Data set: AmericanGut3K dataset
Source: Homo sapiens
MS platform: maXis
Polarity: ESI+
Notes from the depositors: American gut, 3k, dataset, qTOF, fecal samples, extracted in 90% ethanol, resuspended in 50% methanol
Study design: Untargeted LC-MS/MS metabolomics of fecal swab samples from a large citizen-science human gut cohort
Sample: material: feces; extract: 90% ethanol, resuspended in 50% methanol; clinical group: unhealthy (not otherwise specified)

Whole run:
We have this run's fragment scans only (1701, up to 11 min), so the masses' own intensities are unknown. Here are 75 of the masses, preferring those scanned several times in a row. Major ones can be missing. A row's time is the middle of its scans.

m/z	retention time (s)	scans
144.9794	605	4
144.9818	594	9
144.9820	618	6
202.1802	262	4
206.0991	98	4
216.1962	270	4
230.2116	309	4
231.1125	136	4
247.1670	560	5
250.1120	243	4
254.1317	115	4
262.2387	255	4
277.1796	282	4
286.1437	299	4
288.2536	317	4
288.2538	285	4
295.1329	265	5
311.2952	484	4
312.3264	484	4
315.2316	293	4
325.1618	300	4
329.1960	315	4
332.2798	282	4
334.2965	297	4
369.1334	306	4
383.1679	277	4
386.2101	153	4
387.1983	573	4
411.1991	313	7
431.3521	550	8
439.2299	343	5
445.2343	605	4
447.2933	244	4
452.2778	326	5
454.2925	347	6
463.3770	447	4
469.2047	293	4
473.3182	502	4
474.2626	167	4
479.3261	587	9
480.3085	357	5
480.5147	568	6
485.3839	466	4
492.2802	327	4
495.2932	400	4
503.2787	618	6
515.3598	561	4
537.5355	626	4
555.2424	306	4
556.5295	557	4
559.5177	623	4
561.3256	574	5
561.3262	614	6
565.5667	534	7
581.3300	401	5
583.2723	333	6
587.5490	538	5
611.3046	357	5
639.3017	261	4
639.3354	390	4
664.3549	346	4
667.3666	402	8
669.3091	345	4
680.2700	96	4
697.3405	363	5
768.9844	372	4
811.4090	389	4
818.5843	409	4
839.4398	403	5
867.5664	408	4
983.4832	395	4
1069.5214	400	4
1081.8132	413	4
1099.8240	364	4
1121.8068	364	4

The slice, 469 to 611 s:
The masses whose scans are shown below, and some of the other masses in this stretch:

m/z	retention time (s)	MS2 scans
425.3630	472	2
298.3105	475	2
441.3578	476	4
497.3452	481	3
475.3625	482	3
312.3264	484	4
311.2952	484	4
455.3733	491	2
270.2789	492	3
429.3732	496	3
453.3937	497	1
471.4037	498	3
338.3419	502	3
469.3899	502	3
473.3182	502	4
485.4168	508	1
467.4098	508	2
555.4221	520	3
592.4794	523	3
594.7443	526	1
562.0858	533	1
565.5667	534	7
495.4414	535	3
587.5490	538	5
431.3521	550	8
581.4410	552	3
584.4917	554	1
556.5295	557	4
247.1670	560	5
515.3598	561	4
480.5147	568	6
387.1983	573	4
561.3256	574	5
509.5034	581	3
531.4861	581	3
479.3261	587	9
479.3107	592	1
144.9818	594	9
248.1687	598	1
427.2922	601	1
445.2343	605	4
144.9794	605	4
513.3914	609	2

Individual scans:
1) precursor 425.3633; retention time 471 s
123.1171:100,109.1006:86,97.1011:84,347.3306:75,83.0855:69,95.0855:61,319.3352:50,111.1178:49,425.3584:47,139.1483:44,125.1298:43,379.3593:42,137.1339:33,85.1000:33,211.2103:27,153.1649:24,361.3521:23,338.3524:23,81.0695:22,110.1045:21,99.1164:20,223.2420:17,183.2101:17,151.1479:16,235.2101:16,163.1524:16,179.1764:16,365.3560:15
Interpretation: Likely formula C26H48O4 ([M+H]+, ion C26H49O4+).
Annotated peaks:
- 81.0695: C6H9+
- 83.0855: C6H11+
- 85.1000: C6H13+
- 95.0855: C7H11+
- 97.1011: C7H13+
- 99.1164: C7H15+
- 109.1006: C8H13+
- 123.1171: C9H15+
- 139.1483: C10H19+
- 151.1479: C11H19+
- 183.2101: C13H27+
- 223.2420: C16H31+
- 319.3352: C23H43+
- 347.3306: C24H43O+
- 425.3584: C26H49O4+ precursor

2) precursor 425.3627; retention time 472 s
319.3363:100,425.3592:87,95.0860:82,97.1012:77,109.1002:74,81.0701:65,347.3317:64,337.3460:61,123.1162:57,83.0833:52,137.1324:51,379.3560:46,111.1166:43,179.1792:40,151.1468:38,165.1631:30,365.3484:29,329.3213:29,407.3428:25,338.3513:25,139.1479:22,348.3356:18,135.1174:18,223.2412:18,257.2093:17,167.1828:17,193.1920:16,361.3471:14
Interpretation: Likely formula C26H48O4 ([M+H]+, ion C26H49O4+).
Annotated peaks:
- 81.0701: C6H9+
- 95.0860: C7H11+
- 97.1012: C7H13+
- 109.1002: C8H13+
- 111.1166: C8H15+
- 123.1162: C9H15+
- 135.1174: C10H15+
- 137.1324: C10H17+
- 139.1479: C10H19+
- 151.1468: C11H19+
- 165.1631: C12H21+
- 179.1792: C13H23+
- 223.2412: C16H31+
- 257.2093: C15H29O3+
- 319.3363: C23H43+
- 329.3213: C24H41+
- 337.3460: C23H45O+
- 347.3317: C24H43O+
- 361.3471: C25H45O+
- 379.3560: C25H47O2+
- 425.3592: C26H49O4+ precursor

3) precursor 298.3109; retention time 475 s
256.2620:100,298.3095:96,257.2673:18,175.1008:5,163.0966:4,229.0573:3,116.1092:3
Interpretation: Tentatively N-ethylheptadecanamide, CCCCCCCCCCCCCCCCC(=O)NCC or a related isomer (C19H39NO, [M+H]+). Likely class: Fatty Acyls. A better scan would help confirm this.
Annotated peaks:
- 256.2620: C16H34NO+
- 298.3095: C19H40NO+ precursor

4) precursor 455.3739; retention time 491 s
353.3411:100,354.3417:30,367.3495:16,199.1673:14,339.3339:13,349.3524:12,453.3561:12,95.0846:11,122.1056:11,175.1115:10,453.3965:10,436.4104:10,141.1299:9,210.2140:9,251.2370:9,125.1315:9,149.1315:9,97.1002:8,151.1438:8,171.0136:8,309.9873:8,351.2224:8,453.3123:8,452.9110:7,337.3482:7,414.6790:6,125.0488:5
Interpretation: Low-mass fragments fit 149.1315 C11H17+, 125.1315 C9H17+, 97.1002 C7H13+, 95.0846 C7H11+. Tentative formulas, best first: C27H51O5+ 0.42. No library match.

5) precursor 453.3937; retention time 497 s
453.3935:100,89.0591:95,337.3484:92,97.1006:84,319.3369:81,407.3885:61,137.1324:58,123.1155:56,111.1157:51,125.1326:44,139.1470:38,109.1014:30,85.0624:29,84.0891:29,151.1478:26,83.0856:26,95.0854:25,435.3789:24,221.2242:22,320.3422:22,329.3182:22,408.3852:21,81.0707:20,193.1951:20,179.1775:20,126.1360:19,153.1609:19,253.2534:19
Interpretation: Tentative composition C28H53O4+.
Annotated peaks:
- 81.0707: C6H9+
- 83.0856: C6H11+
- 95.0854: C7H11+
- 97.1006: C7H13+
- 109.1014: C8H13+
- 111.1157: C8H15+
- 123.1155: C9H15+
- 125.1326: C9H17+
- 137.1324: C10H17+
- 139.1470: C10H19+
- 151.1478: C11H19+
- 193.1951: C14H25+
- 253.2534: C17H33O+
- 319.3369: C23H43+
- 407.3885: C27H51O2+
- 453.3935: C28H53O4+ precursor

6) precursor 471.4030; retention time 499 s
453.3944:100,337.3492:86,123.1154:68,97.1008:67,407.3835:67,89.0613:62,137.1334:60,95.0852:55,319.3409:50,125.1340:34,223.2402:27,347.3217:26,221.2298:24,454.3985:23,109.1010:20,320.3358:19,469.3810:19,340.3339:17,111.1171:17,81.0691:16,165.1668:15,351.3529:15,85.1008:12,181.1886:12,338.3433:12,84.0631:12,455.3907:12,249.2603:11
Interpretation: Tentative composition C28H55O5+. A better scan would help confirm this.

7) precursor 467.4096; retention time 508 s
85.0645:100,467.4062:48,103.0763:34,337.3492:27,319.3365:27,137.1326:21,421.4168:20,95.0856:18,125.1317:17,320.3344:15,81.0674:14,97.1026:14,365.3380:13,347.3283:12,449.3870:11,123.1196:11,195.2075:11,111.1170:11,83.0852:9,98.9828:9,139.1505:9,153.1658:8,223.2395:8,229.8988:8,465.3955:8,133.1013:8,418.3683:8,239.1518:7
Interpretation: Tentative composition C29H55O4+.
Annotated peaks:
- 83.0852: C6H11+
- 85.0645: C5H9O+
- 95.0856: C7H11+
- 111.1170: C8H15+
- 125.1317: C9H17+
- 137.1326: C10H17+
- 319.3365: C23H43+
- 347.3283: C24H43O+
- 365.3380: C24H45O2+
- 467.4062: C29H55O4+ precursor

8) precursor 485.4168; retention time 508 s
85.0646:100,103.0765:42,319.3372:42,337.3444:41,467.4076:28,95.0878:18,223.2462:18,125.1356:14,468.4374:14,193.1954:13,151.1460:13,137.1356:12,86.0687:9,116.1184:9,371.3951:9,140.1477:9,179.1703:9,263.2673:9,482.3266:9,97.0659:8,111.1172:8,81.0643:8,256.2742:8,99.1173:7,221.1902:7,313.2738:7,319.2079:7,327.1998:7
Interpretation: Low-mass fragments fit 116.1184 C5H14N3+, 111.1172 C8H15+, 99.1173 C7H15+. No formula scored well. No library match.

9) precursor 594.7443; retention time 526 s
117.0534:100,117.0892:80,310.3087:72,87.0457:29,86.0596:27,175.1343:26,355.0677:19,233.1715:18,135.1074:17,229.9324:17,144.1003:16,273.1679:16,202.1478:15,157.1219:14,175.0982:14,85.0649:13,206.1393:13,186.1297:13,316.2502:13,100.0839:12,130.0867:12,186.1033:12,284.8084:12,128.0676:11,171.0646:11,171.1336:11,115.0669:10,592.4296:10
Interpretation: Low-mass fragments fit 130.0867 C6H12NO2+, 117.0534 C5H9O3+, 86.0596 C4H8NO+, 85.0649 C5H9O+. No formula scored well. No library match.

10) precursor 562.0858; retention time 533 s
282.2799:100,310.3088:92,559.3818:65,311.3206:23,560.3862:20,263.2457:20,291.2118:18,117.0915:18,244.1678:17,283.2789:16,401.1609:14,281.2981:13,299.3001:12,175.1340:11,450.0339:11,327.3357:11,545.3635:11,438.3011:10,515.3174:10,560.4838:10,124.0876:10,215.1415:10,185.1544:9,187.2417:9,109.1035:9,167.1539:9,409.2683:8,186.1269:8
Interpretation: Low-mass fragments fit 167.1539 C10H19N2+, 117.0915 C6H13O2+. No formula scored well. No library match.

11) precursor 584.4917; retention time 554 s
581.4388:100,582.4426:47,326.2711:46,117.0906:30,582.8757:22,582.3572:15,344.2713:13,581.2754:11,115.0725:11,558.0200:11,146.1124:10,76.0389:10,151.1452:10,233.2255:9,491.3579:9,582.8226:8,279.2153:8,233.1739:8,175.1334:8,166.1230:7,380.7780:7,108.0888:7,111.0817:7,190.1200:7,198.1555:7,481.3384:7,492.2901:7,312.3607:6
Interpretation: Tentative composition C34H66NO6+. A better scan would help confirm this. Some main peaks are unassigned, so the spectrum may be mixed.

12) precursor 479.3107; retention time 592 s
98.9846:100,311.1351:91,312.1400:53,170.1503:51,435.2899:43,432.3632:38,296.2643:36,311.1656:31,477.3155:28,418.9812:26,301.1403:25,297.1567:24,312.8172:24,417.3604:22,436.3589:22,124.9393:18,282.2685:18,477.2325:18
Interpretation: Tentative composition C24H48O7P+. A better scan would help confirm this.

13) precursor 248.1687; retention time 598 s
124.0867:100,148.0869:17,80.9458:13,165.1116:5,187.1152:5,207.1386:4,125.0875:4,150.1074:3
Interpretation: Tentative composition C12H19N6+. The selected precursor is its M+1 isotope peak.

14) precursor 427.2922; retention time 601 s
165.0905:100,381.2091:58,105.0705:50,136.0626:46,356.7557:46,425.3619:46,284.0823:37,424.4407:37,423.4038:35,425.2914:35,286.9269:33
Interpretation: Tentative composition C26H39N2O3+. A better scan would help confirm this.

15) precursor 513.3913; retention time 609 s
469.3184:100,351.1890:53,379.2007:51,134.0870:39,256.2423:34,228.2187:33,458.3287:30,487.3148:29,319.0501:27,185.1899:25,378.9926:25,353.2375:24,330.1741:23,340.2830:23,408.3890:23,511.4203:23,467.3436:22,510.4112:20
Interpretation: Tentative composition C33H53O4+. A better scan would help confirm this. Some main peaks are unassigned, so the spectrum may be mixed.

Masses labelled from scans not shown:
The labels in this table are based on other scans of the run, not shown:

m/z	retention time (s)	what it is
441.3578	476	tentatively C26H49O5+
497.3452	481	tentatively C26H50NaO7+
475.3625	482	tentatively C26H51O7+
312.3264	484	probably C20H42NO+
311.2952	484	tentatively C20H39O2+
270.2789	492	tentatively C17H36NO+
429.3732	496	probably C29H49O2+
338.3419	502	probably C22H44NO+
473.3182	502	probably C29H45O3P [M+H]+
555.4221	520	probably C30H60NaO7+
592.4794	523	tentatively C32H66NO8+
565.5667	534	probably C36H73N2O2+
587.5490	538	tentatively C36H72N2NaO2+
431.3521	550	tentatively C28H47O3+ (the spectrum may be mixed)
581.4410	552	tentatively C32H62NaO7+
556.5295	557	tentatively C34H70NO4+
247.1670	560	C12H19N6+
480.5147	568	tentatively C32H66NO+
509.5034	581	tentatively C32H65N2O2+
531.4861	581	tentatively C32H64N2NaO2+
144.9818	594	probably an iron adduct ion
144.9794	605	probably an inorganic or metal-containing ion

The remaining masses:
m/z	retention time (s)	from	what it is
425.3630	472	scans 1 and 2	probably C26H48O4 [M+H]+
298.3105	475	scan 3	tentatively N-ethylheptadecanamide or an isomer, C19H39NO [M+H]+, usually a lab contaminant
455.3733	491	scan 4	unknown
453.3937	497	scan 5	tentatively C28H53O4+
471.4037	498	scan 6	tentatively C28H55O5+
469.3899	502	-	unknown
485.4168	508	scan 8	unknown
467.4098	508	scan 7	tentatively C29H55O4+
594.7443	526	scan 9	unknown
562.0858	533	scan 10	unknown
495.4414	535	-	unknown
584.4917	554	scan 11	tentatively C34H66NO6+ (the spectrum may be mixed)
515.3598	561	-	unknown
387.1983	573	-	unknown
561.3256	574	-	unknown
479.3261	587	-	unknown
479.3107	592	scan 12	tentatively C24H48O7P+
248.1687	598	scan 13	perhaps an isotope peak of C12H19N6+
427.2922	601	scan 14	tentatively C26H39N2O3+
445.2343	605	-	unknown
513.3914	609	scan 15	tentatively C33H53O4+ (the spectrum may be mixed)